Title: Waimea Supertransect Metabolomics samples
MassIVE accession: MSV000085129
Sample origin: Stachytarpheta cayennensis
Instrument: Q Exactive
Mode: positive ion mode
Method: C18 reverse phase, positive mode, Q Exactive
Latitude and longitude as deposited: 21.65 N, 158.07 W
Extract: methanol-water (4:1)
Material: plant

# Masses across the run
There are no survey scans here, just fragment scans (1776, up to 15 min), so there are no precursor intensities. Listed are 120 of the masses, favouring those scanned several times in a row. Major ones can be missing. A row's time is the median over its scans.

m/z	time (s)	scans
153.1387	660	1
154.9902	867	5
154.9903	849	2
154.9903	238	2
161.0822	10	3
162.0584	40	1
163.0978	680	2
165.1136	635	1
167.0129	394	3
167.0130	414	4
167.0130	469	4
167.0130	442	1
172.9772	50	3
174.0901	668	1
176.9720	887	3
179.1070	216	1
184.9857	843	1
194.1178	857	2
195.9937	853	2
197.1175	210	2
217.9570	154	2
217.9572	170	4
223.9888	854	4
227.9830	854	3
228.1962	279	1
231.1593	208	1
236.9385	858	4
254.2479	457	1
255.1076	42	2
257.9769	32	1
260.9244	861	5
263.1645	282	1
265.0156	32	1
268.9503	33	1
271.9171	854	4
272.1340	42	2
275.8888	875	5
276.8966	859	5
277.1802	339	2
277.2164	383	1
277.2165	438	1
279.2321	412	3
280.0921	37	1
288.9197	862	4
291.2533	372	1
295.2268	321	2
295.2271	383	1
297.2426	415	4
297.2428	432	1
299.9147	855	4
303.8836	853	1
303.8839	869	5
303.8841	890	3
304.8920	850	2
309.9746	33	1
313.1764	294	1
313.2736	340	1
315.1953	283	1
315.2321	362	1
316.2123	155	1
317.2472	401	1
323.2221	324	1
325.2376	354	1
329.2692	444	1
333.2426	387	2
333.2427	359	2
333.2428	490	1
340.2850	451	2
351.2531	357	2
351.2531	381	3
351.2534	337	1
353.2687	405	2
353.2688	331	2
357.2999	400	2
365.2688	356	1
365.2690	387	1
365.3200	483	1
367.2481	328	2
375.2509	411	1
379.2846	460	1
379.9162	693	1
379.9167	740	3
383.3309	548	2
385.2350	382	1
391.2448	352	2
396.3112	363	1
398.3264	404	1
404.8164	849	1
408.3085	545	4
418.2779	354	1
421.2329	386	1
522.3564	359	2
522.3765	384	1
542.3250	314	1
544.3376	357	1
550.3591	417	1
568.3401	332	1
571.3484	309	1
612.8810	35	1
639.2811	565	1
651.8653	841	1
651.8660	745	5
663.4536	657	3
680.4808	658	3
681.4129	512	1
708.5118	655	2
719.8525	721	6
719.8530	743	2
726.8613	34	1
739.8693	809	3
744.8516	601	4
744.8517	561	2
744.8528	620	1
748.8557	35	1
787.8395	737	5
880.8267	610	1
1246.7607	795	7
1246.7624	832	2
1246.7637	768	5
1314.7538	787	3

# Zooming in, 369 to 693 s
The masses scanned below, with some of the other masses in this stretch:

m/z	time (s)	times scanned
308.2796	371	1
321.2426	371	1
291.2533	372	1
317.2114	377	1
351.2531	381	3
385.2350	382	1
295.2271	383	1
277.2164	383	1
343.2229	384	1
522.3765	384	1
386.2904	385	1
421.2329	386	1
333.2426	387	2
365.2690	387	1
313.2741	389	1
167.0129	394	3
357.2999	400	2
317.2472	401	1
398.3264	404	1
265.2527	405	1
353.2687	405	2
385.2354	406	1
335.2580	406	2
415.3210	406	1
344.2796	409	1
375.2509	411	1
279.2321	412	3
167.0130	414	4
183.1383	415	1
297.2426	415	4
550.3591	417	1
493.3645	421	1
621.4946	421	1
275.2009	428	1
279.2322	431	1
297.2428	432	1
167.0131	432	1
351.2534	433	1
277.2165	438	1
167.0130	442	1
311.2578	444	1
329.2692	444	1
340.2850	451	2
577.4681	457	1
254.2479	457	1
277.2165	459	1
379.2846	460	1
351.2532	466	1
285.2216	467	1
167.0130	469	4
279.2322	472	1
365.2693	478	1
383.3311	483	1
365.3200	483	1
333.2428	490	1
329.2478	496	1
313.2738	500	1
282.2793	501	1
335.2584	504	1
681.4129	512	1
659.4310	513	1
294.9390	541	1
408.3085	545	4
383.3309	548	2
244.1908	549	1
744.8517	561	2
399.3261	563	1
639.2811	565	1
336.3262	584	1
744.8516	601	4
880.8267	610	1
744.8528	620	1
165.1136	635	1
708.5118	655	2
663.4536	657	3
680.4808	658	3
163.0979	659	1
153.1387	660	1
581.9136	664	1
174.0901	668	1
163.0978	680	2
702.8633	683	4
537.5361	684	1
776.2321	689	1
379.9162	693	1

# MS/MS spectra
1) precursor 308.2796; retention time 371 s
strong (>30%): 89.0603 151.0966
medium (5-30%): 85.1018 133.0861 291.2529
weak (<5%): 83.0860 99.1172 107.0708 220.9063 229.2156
Tentatively 2-[2-(2-decoxyethoxy)ethoxy]ethanol, CCCCCCCCCCOCCOCCOCCO or a related isomer (C16H34O4, [M+NH4]+). (p = 0.56). Class: Organooxygen compounds.
Annotated peaks: 85.1018 C6H13+; 107.0708 C4H11O3+; 151.0966 C6H15O4+ (C10H23N lost)

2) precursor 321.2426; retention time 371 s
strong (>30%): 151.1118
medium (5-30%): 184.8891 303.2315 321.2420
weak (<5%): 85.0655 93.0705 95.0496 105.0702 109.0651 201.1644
Ion formula C20H33O3+; adduct and structure open. (p = 1.00).
Annotated peaks: 95.0496 C6H7O+; 109.0651 C7H9O+; 151.1118 C10H15O+ (C10H18O2 lost); 321.2420 C20H33O3+ (precursor)

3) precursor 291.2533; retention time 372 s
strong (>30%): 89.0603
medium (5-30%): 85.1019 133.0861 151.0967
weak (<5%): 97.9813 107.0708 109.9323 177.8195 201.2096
Elutes with scan 1, and together they fit one molecule, C16H34O4, as [M+NH4]+ there and [M+H]+ here. The ion is then C16H35O4+.
Annotated peaks: 85.1019 C6H13+; 151.0967 C6H15O4+ (C10H20 lost)

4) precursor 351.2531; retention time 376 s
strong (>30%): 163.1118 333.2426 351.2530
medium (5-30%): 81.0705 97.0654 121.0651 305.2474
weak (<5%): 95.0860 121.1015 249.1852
Ion formula C21H35O4+; adduct and structure open. (p = 0.99).
Annotated peaks: 81.0705 C6H9+; 95.0860 C7H11+; 97.0654 C6H9O+; 121.0651 C8H9O+; 121.1015 C9H13+; 163.1118 C11H15O+ (C10H20O3 lost); 249.1852 C16H25O2+ (C5H10O2 lost); 333.2426 C21H33O3+ (H2O lost); 351.2530 C21H35O4+ (precursor)

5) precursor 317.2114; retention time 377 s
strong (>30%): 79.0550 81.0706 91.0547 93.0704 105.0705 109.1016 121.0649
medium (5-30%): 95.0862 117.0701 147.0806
Ion formula C20H29O3+; adduct and structure open. (p = 1.00).
Annotated peaks: 79.0550 C6H7+; 81.0706 C6H9+; 91.0547 C7H7+; 93.0704 C7H9+; 95.0862 C7H11+; 105.0705 C8H9+; 109.1016 C8H13+; 117.0701 C9H9+; 121.0649 C8H9O+ (C12H20O2 lost); 147.0806 C10H11O+ (C10H18O2 lost)

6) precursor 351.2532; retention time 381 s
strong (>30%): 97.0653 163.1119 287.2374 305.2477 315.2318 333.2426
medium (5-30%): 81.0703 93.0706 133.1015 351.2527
Ion formula C21H35O4+; adduct and structure open. (p = 0.99).
Annotated peaks: 81.0703 C6H9+; 93.0706 C7H9+; 97.0653 C6H9O+; 133.1015 C10H13+; 163.1119 C11H15O+ (C10H20O3 lost); 287.2374 C20H31O+ (CH2O2 + H2O lost); 305.2477 C20H33O2+ (CH2O2 lost); 333.2426 C21H33O3+ (H2O lost); 351.2527 C21H35O4+ (precursor)

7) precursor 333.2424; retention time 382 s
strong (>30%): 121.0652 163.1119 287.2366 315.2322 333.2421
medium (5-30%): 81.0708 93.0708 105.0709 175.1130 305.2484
Ion formula C21H33O3+; adduct and structure open. (p = 1.00).
Annotated peaks: 81.0708 C6H9+; 93.0708 C7H9+; 105.0709 C8H9+; 121.0652 C8H9O+; 163.1119 C11H15O+ (C10H18O2 lost); 175.1130 C12H15O+ (C9H18O2 lost); 305.2484 C20H33O2+ (CO lost); 315.2322 C21H31O2+ (H2O lost); 333.2421 C21H33O3+ (precursor)

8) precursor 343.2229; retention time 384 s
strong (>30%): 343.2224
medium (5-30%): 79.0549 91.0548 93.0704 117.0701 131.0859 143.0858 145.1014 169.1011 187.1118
Ion formula probably C17H31N2O5+. (p = 0.54).
Annotated peaks: 79.0549 C6H7+; 91.0548 C7H7+; 93.0704 C7H9+; 117.0701 C9H9+; 131.0859 C10H11+; 143.0858 C11H11+; 145.1014 C11H13+; 169.1011 C13H13+; 187.1118 C13H15O+; 343.2224 C17H31N2O5+ (precursor)

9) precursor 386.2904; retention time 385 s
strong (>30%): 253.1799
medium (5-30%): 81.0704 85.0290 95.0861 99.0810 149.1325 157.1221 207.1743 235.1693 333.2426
Ion formula probably C21H40NO5+. (p = 0.53).
Annotated peaks: 81.0704 C6H9+; 85.0290 C4H5O2+; 95.0861 C7H11+; 99.0810 C6H11O+; 149.1325 C11H17+; 157.1221 C9H17O2+; 207.1743 C14H23O+ (C7H17NO4 lost); 253.1799 C15H25O3+ (C6H15NO2 lost); 333.2426 C21H33O3+ (2 H2O + NH3 lost)

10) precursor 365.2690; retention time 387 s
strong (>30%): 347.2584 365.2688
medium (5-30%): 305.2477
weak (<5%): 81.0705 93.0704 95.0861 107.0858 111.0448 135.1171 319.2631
Ion formula C22H37O4+; adduct and structure open. (p = 0.99).
Annotated peaks: 81.0705 C6H9+; 93.0704 C7H9+; 107.0858 C8H11+; 111.0448 C6H7O2+; 135.1171 C10H15+; 305.2477 C20H33O2+ (C2H4O2 lost); 347.2584 C22H35O3+ (H2O lost); 365.2688 C22H37O4+ (precursor)

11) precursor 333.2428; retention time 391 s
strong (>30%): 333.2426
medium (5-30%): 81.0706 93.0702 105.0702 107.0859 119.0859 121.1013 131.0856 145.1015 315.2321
Ion formula C21H33O3+; adduct and structure open. (p = 1.00).
Annotated peaks: 81.0706 C6H9+; 93.0702 C7H9+; 105.0702 C8H9+; 107.0859 C8H11+; 119.0859 C9H11+; 121.1013 C9H13+; 131.0856 C10H11+; 145.1015 C11H13+ (C10H20O3 lost); 315.2321 C21H31O2+ (H2O lost); 333.2426 C21H33O3+ (precursor)

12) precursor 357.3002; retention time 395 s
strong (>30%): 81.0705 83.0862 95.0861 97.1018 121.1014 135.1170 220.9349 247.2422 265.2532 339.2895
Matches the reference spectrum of MG 18:1: C21H40O4, ion [M+H]+. The chain is known only by its carbons and double bonds. Compound class: monoacylglycerol.
Annotated peaks: 81.0705 C6H9+; 83.0862 C6H11+; 95.0861 C7H11+; 97.1018 C7H13+; 121.1014 C9H13+; 135.1170 C10H15+; 247.2422 C18H31+; 265.2532 C18H33O+ (C3H8O3 lost); 339.2895 C21H39O3+ (H2O lost)

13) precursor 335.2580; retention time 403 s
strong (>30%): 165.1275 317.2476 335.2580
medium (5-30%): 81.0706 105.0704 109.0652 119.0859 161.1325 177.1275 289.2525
Ion formula C21H35O3+; adduct and structure open. (p = 0.99).
Annotated peaks: 81.0706 C6H9+; 105.0704 C8H9+; 109.0652 C7H9O+; 119.0859 C9H11+; 161.1325 C12H17+ (C9H18O3 lost); 165.1275 C11H17O+ (C10H18O2 lost); 177.1275 C12H17O+ (C9H18O2 lost); 335.2580 C21H35O3+ (precursor)

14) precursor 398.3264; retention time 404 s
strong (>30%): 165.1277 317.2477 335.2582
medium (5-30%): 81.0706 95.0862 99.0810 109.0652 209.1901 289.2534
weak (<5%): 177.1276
C23H44NO4+; most likely C23H40O4 as [M+NH4]+. No structure assigned. (p = 0.83).
Annotated peaks: 81.0706 C6H9+; 95.0862 C7H11+; 99.0810 C6H11O+; 109.0652 C7H9O+; 165.1277 C11H17O+; 177.1276 C12H17O+; 209.1901 C14H25O+ (C9H19NO3 lost); 289.2534 C20H33O+; 317.2477 C21H33O2+

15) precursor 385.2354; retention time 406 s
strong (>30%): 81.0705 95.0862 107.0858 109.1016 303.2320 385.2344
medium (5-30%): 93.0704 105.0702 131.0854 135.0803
C22H34NaO4+; most likely C22H34O4 as [M+Na]+. No structure assigned. Another ion of the same compound would help confirm this. (p = 0.80).
Annotated peaks: 81.0705 C6H9+; 93.0704 C7H9+; 95.0862 C7H11+; 105.0702 C8H9+; 107.0858 C8H11+; 109.1016 C8H13+; 131.0854 C10H11+; 135.0803 C9H11O+; 303.2320 C20H31O2+ (C2H3NaO2 lost); 385.2344 C22H34NaO4+ (precursor)

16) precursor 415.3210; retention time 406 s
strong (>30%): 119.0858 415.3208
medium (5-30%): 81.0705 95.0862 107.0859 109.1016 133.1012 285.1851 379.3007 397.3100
Ion formula C27H43O3+; adduct and structure open. (p = 1.00). Class: Steroids and steroid derivatives.
Annotated peaks: 81.0705 C6H9+; 95.0862 C7H11+; 107.0859 C8H11+; 109.1016 C8H13+; 119.0858 C9H11+; 133.1012 C10H13+; 285.1851 C19H25O2+ (C8H18O lost); 379.3007 C27H39O+ (2 H2O lost); 415.3208 C27H43O3+ (precursor)

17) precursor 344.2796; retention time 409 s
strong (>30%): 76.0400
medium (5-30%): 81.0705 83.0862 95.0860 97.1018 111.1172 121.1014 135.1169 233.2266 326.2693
Ion formula C19H38NO4+; adduct and structure open. (p = 1.00). Class: Carboxylic acids and derivatives.
Annotated peaks: 76.0400 C2H6NO2+; 81.0705 C6H9+; 83.0862 C6H11+; 95.0860 C7H11+; 97.1018 C7H13+; 111.1172 C8H15+; 121.1014 C9H13+; 135.1169 C10H15+; 233.2266 C17H29+; 326.2693 C19H36NO3+ (H2O lost)

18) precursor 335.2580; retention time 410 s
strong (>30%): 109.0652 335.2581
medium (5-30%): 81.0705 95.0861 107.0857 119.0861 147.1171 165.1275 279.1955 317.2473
Ion formula C21H35O3+; adduct and structure open. (p = 1.00).
Annotated peaks: 81.0705 C6H9+; 95.0861 C7H11+; 107.0857 C8H11+; 109.0652 C7H9O+; 119.0861 C9H11+; 147.1171 C11H15+ (C10H20O3 lost); 165.1275 C11H17O+ (C10H18O2 lost); 335.2581 C21H35O3+ (precursor)

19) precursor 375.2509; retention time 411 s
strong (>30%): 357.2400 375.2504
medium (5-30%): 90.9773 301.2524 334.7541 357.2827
Ion formula probably C21H36NaO4+.

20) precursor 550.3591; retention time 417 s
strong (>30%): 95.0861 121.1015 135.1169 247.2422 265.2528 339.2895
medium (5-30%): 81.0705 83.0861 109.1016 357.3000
C27H52NO10+; most likely C27H48O10 as [M+NH4]+. No structure assigned. (p = 0.99).
Ranked candidates for C27H48O10 [M+NH4]+: CCCCCCCCC=CCCCCCCCC(=O)OCC(O)COC1OC(C(=O)O)C(O)C(O)C1O (in silico), p=6%; CCCCCCCCC=CCCCCCCCC(=O)OCC(CO)OC1OC(C(=O)O)C(O)C(O)C1O (in silico), p=6%; something else, p=88%
Annotated peaks: 81.0705 C6H9+; 83.0861 C6H11+; 95.0861 C7H11+; 109.1016 C8H13+; 121.1015 C9H13+; 135.1169 C10H15+; 247.2422 C18H31+; 265.2528 C18H33O+; 339.2895 C21H39O3+

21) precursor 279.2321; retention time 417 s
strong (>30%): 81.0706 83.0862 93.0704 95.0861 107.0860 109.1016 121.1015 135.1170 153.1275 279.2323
Ion formula C18H31O2+; adduct and structure open. (p = 1.00). Class: Fatty Acyls.
Annotated peaks: 81.0706 C6H9+ (C12H22O2 lost); 83.0862 C6H11+ (C12H20O2 lost); 93.0704 C7H9+ (C11H22O2 lost); 95.0861 C7H11+ (C11H20O2 lost); 107.0860 C8H11+ (C10H20O2 lost); 109.1016 C8H13+ (C10H18O2 lost); 121.1015 C9H13+ (C9H18O2 lost); 135.1170 C10H15+ (C8H16O2 lost); 153.1275 C10H17O+ (C8H14O lost); 279.2323 C18H31O2+ (precursor)

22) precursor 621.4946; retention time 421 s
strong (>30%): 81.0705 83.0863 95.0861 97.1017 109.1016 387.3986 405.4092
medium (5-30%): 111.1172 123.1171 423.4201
C34H69O9+; most likely C34H68O9 as [M+H]+. No structure assigned. (p = 0.99). Class: Fatty Acyls.
Ranked candidates for C34H68O9 [M+H]+: CC(O)CC(O)CCCCCCCCCCCCCCCCCCCCCC(O)CCOC1OC(CO)C(O)C(O)C1O, p=52%; something else, p=48%
Annotated peaks: 81.0705 C6H9+; 83.0863 C6H11+; 95.0861 C7H11+; 97.1017 C7H13+; 109.1016 C8H13+; 111.1172 C8H15+; 123.1171 C9H15+; 423.4201 C28H55O2+ (C6H14O7 lost)

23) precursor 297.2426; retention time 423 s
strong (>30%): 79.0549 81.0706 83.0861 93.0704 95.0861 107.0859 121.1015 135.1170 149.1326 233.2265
Ion formula C18H33O3+; adduct and structure open. (p = 1.00).
Annotated peaks: 79.0549 C6H7+; 81.0706 C6H9+; 83.0861 C6H11+; 93.0704 C7H9+; 95.0861 C7H11+; 107.0859 C8H11+ (C10H22O3 lost); 121.1015 C9H13+ (C9H20O3 lost); 135.1170 C10H15+ (C8H18O3 lost); 149.1326 C11H17+ (C7H16O3 lost); 233.2265 C17H29+ (CH2O2 + H2O lost)

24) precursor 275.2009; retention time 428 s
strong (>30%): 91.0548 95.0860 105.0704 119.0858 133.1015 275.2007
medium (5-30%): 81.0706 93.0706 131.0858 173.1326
Ion formula C18H27O2+; adduct and structure open. (p = 1.00). Class: Fatty Acyls.
Annotated peaks: 81.0706 C6H9+ (C12H18O2 lost); 91.0548 C7H7+ (C11H20O2 lost); 93.0706 C7H9+ (C11H18O2 lost); 95.0860 C7H11+ (C11H16O2 lost); 105.0704 C8H9+ (C10H18O2 lost); 119.0858 C9H11+ (C9H16O2 lost); 131.0858 C10H11+ (C8H16O2 lost); 133.1015 C10H13+ (C8H14O2 lost); 173.1326 C13H17+ (C5H10O2 lost); 275.2007 C18H27O2+ (precursor)

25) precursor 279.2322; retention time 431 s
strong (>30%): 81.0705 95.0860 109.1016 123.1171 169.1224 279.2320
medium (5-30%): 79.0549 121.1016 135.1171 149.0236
Ion formula C18H31O2+; adduct and structure open. (p = 1.00). Class: Fatty Acyls.
Annotated peaks: 79.0549 C6H7+; 81.0705 C6H9+ (C12H22O2 lost); 95.0860 C7H11+ (C11H20O2 lost); 109.1016 C8H13+ (C10H18O2 lost); 121.1016 C9H13+ (C9H18O2 lost); 123.1171 C9H15+ (C9H16O2 lost); 135.1171 C10H15+ (C8H16O2 lost); 169.1224 C10H17O2+ (C8H14 lost); 279.2320 C18H31O2+ (precursor)

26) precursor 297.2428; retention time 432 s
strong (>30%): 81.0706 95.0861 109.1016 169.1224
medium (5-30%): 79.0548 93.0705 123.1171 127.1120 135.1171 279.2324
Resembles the [M+H-H2O]+ spectrum of FA 18:2 (m/z 263.2369); the precursor differs by +H2O2. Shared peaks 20, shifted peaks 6. Ion formula C18H33O3+. Treat the relationship as a lead only.
Annotated peaks: 79.0548 C6H7+; 81.0706 C6H9+; 93.0705 C7H9+; 95.0861 C7H11+; 109.1016 C8H13+ (C10H20O3 lost); 123.1171 C9H15+ (C9H18O3 lost); 127.1120 C8H15O+ (C10H18O2 lost); 135.1171 C10H15+ (C8H18O3 lost); 169.1224 C10H17O2+ (C8H16O lost); 279.2324 C18H31O2+ (H2O lost)

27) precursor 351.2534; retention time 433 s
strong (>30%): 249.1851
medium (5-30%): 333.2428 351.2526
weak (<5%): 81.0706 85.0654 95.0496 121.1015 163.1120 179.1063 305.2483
Ion formula C21H35O4+; adduct and structure open. (p = 0.98).
Annotated peaks: 85.0654 C5H9O+; 249.1851 C16H25O2+ (C5H10O2 lost); 305.2483 C20H33O2+ (CH2O2 lost); 333.2428 C21H33O3+ (H2O lost); 351.2526 C21H35O4+ (precursor)

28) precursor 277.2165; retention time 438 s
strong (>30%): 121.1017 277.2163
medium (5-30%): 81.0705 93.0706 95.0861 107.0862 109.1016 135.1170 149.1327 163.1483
Ion formula C18H29O2+; adduct and structure open. (p = 1.00).
Annotated peaks: 81.0705 C6H9+ (C12H20O2 lost); 93.0706 C7H9+ (C11H20O2 lost); 95.0861 C7H11+ (C11H18O2 lost); 107.0862 C8H11+ (C10H18O2 lost); 109.1016 C8H13+ (C10H16O2 lost); 121.1017 C9H13+ (C9H16O2 lost); 135.1170 C10H15+ (C8H14O2 lost); 149.1327 C11H17+ (C7H12O2 lost); 163.1483 C12H19+ (C6H10O2 lost); 277.2163 C18H29O2+ (precursor)

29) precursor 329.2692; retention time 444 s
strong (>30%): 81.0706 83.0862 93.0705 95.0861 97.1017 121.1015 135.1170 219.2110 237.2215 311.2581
C19H37O4+; most likely C19H36O4 as [M+H]+. No structure assigned. (p = 0.99). Class: Glycerolipids.
Annotated peaks: 81.0706 C6H9+; 83.0862 C6H11+; 93.0705 C7H9+; 95.0861 C7H11+; 97.1017 C7H13+; 121.1015 C9H13+; 135.1170 C10H15+; 219.2110 C16H27+; 237.2215 C16H29O+ (C3H8O3 lost)

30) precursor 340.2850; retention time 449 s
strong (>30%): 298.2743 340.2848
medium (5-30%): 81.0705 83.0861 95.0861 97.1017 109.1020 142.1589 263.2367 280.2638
Ion formula C20H38NO3+; adduct and structure open. (p = 1.00).
Annotated peaks: 81.0705 C6H9+; 83.0861 C6H11+; 95.0861 C7H11+; 97.1017 C7H13+; 109.1020 C8H13+; 142.1589 C9H20N+ (C11H18O3 lost); 280.2638 C18H34NO+ (C2H4O2 lost); 298.2743 C18H36NO2+ (C2H2O lost); 340.2848 C20H38NO3+ (precursor)

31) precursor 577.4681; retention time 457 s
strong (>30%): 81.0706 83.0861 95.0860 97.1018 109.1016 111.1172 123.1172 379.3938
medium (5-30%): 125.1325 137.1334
[M+H]+ of C32H64O8; probably CC(O)CCCCCCCCCCCCCCCCCCCCCC(O)CCOC1OC(CO)C(O)C(O)C1O or a near isomer. (p = 0.77). Class: Fatty Acyls.
Annotated peaks: 81.0706 C6H9+; 83.0861 C6H11+; 95.0860 C7H11+; 97.1018 C7H13+; 109.1016 C8H13+; 111.1172 C8H15+; 123.1172 C9H15+; 125.1325 C9H17+; 137.1334 C10H17+; 379.3938 C26H51O+ (C6H14O7 lost)

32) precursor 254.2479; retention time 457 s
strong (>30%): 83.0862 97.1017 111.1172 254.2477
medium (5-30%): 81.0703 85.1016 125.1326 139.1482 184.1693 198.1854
Ion formula C16H32NO+; adduct and structure open. (p = 1.00).
Annotated peaks: 81.0703 C6H9+ (C10H23NO lost); 83.0862 C6H11+ (C10H21NO lost); 85.1016 C6H13+ (C10H19NO lost); 97.1017 C7H13+ (C9H19NO lost); 111.1172 C8H15+ (C8H17NO lost); 125.1326 C9H17+ (C7H15NO lost); 139.1482 C10H19+ (C6H13NO lost); 198.1854 C12H24NO+ (C4H8 lost); 254.2477 C16H32NO+ (precursor)

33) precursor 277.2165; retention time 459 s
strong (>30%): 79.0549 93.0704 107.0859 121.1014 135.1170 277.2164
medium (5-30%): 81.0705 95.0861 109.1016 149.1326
Ion formula C18H29O2+; adduct and structure open. (p = 1.00).
Annotated peaks: 79.0549 C6H7+ (C12H22O2 lost); 81.0705 C6H9+ (C12H20O2 lost); 93.0704 C7H9+ (C11H20O2 lost); 95.0861 C7H11+ (C11H18O2 lost); 107.0859 C8H11+ (C10H18O2 lost); 109.1016 C8H13+ (C10H16O2 lost); 121.1014 C9H13+ (C9H16O2 lost); 135.1170 C10H15+ (C8H14O2 lost); 149.1326 C11H17+ (C7H12O2 lost); 277.2164 C18H29O2+ (precursor)

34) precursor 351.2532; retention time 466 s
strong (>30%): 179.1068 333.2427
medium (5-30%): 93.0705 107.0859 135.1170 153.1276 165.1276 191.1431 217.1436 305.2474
Ion formula C21H35O4+; adduct and structure open. (p = 0.99).
Annotated peaks: 93.0705 C7H9+; 107.0859 C8H11+; 135.1170 C10H15+; 153.1276 C10H17O+ (C11H18O3 lost); 165.1276 C11H17O+ (C10H18O3 lost); 179.1068 C11H15O2+ (C10H20O2 lost); 191.1431 C13H19O+ (C8H16O3 lost); 217.1436 C11H21O4+ (C10H14 lost); 333.2427 C21H33O3+ (H2O lost)

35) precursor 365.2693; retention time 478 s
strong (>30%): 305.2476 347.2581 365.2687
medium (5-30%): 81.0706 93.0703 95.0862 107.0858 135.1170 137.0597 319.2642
Ion formula C22H37O4+; adduct and structure open.

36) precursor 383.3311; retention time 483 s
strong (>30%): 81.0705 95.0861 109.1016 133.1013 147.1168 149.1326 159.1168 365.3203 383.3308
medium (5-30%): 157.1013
Ion formula C27H43O+; adduct and structure open. (p = 1.00). Class: Steroids and steroid derivatives.
Annotated peaks: 81.0705 C6H9+; 95.0861 C7H11+; 109.1016 C8H13+; 133.1013 C10H13+; 147.1168 C11H15+; 149.1326 C11H17+; 157.1013 C12H13+; 159.1168 C12H15+; 383.3308 C27H43O+ (precursor)

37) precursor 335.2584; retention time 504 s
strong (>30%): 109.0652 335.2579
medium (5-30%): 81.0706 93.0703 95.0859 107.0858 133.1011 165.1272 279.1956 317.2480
Ion formula C21H35O3+; adduct and structure open. (p = 1.00).
Annotated peaks: 81.0706 C6H9+; 93.0703 C7H9+; 95.0859 C7H11+; 107.0858 C8H11+; 109.0652 C7H9O+; 133.1011 C10H13+; 165.1272 C11H17O+ (C10H18O2 lost); 279.1956 C17H27O3+ (C4H8 lost); 317.2480 C21H33O2+ (H2O lost); 335.2579 C21H35O3+ (precursor)

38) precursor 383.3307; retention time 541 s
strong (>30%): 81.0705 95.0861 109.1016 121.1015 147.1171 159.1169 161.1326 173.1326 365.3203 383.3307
Ion formula C27H43O+; adduct and structure open. (p = 1.00). Class: Steroids and steroid derivatives.
Ranked candidates: 7-dehydrodesmosterol, CC(C)=CCCC(C)C1CCC2C3=CC=C4CC(O)CCC4(C)C3CCC21C as [M+H]+, p=10%; 7alpha,25-dihydroxycholesterol, CC(CCCC(C)(C)O)C1CCC2C3C(O)C=C4CC(O)CCC4(C)C3CCC12C as [M+H-2H2O]+, p=6%; something else, p=84%
Annotated peaks: 81.0705 C6H9+; 95.0861 C7H11+; 109.1016 C8H13+; 121.1015 C9H13+; 147.1171 C11H15+; 159.1169 C12H15+; 161.1326 C12H17+; 173.1326 C13H17+; 383.3307 C27H43O+ (precursor)

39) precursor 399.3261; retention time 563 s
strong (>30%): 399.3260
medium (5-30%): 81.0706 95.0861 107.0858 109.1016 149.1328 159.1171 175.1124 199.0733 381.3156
Ion formula C27H43O2+; adduct and structure open. (p = 1.00). Class: Steroids and steroid derivatives.
Ranked candidates for C27H42O2 [M+H]+: CC(C)CCCC(C)C1CCC2C3=C(CCC21C)C1(C)CCC(O)CC1=CC3=O, p=11%; something else, p=89%
Annotated peaks: 81.0706 C6H9+; 95.0861 C7H11+; 107.0858 C8H11+; 109.1016 C8H13+; 149.1328 C11H17+; 159.1171 C12H15+; 175.1124 C12H15O+; 381.3156 C27H41O+ (H2O lost); 399.3260 C27H43O2+ (precursor)

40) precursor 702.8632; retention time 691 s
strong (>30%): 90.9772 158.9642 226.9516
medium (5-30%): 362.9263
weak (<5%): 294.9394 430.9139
Candidate ion formulas, none certain: C16H10NaO24P2S+, score 0.10.

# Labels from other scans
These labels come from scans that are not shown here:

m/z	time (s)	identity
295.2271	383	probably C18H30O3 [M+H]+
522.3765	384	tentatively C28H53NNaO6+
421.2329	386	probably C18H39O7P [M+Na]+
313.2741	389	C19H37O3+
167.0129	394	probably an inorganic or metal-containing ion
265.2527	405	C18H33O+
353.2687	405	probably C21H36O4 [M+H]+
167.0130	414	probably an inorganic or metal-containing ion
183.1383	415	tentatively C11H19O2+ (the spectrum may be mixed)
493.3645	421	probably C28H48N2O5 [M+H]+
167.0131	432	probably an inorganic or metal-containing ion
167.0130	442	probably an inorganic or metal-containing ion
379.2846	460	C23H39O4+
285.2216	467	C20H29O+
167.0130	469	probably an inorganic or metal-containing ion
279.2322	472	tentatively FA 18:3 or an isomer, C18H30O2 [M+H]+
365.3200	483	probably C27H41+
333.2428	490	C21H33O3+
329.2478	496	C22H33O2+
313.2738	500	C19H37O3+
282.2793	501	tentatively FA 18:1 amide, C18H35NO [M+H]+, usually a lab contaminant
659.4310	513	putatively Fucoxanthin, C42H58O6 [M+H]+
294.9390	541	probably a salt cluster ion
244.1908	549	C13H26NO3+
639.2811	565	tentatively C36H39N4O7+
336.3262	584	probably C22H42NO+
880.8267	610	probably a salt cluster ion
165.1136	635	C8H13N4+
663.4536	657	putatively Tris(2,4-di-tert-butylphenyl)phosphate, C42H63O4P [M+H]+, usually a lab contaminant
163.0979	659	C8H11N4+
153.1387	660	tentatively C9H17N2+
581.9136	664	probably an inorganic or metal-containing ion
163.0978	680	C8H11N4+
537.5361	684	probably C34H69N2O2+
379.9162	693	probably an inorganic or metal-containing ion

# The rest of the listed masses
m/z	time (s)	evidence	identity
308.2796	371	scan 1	tentatively 2-[2-(2-decoxyethoxy)ethoxy]ethanol or an isomer, C16H34O4 [M+NH4]+, usually a lab contaminant
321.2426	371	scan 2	C20H33O3+
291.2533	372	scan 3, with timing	probably [M+H]+ of the molecule that gives 308.2796 (tentatively 2-[2-(2-decoxyethoxy)ethoxy]ethanol or an isomer), usually a lab contaminant
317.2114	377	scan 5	C20H29O3+
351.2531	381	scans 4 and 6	C21H35O4+
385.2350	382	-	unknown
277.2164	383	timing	probably [M+H-H2O]+ of the molecule that gives 295.2271 (C18H30O3)
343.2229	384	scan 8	tentatively C17H31N2O5+
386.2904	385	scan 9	tentatively C21H40NO5+
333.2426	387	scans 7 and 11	C21H33O3+
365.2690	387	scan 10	C22H37O4+
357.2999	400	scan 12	putatively MG 18:1, C21H40O4 [M+H]+
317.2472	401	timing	probably [M+H-2H2O]+ of the molecule that gives 353.2687 (C21H36O4)
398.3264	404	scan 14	probably C23H40O4 [M+NH4]+
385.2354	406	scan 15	probably C22H34O4 [M+Na]+
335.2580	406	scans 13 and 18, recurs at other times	C21H35O3+ (perhaps background, or a peak's tail)
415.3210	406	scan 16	C27H43O3+
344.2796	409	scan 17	C19H38NO4+
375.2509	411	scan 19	tentatively C21H36NaO4+
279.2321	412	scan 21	C18H31O2+
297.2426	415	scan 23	C18H33O3+
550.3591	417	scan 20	probably C27H48O10 [M+NH4]+
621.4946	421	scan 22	probably C34H68O9 [M+H]+
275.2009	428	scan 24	C18H27O2+
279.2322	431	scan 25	C18H31O2+
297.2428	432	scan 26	C18H33O3+
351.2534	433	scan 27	C21H35O4+
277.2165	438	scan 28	C18H29O2+
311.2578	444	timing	probably [M+H-H2O]+ of the molecule that gives 329.2692 (C19H36O4)
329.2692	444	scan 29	probably C19H36O4 [M+H]+
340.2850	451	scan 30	C20H38NO3+
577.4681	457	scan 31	likely CC(O)CCCCCCCCCCCCCCCCCCCCCC(O)CCOC1OC(CO)C(O)C(O)C1O or an isomer, C32H64O8 [M+H]+
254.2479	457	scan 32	C16H32NO+
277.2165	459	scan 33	C18H29O2+
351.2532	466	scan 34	C21H35O4+
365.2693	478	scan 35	probably C22H37O4+
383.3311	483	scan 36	C27H43O+
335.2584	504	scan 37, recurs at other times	C21H35O3+ (perhaps background, or a peak's tail)
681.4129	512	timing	probably [M+Na]+ of the molecule that gives 659.4310 (putatively Fucoxanthin)
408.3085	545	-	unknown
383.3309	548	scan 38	C27H43O+
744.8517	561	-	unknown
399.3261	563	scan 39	C27H43O2+
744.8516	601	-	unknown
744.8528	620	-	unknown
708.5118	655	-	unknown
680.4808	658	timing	probably [M+NH4]+ of the molecule that gives 663.4536 (putatively Tris(2,4-di-tert-butylphenyl)phosphate), usually a lab contaminant
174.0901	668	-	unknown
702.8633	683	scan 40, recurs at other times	unknown (perhaps background, or a peak's tail)
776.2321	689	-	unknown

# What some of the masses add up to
- At 371 s, 2 masses probably come from one molecule, tentatively 2-[2-(2-decoxyethoxy)ethoxy]ethanol or an isomer (C16H34O4), usually a lab contaminant: 308.2796 [M+NH4]+ and 291.2533 [M+H]+.
- At 383 s, 2 masses probably come from one molecule, C18H30O3: 295.2271 [M+H]+ and 277.2164 [M+H-H2O]+.
- At 405 s, 2 masses probably come from one molecule, C21H36O4: 353.2687 [M+H]+ and 317.2472 [M+H-2H2O]+.
- At 444 s, 2 masses probably come from one molecule, C19H36O4: 329.2692 [M+H]+ and 311.2578 [M+H-H2O]+.
- At 513 s, 2 masses probably come from one molecule, putatively Fucoxanthin (C42H58O6): 659.4310 [M+H]+ and 681.4129 [M+Na]+.
- At 657 s, 2 masses probably come from one molecule, putatively Tris(2,4-di-tert-butylphenyl)phosphate (C42H63O4P), usually a lab contaminant: 663.4536 [M+H]+ and 680.4808 [M+NH4]+.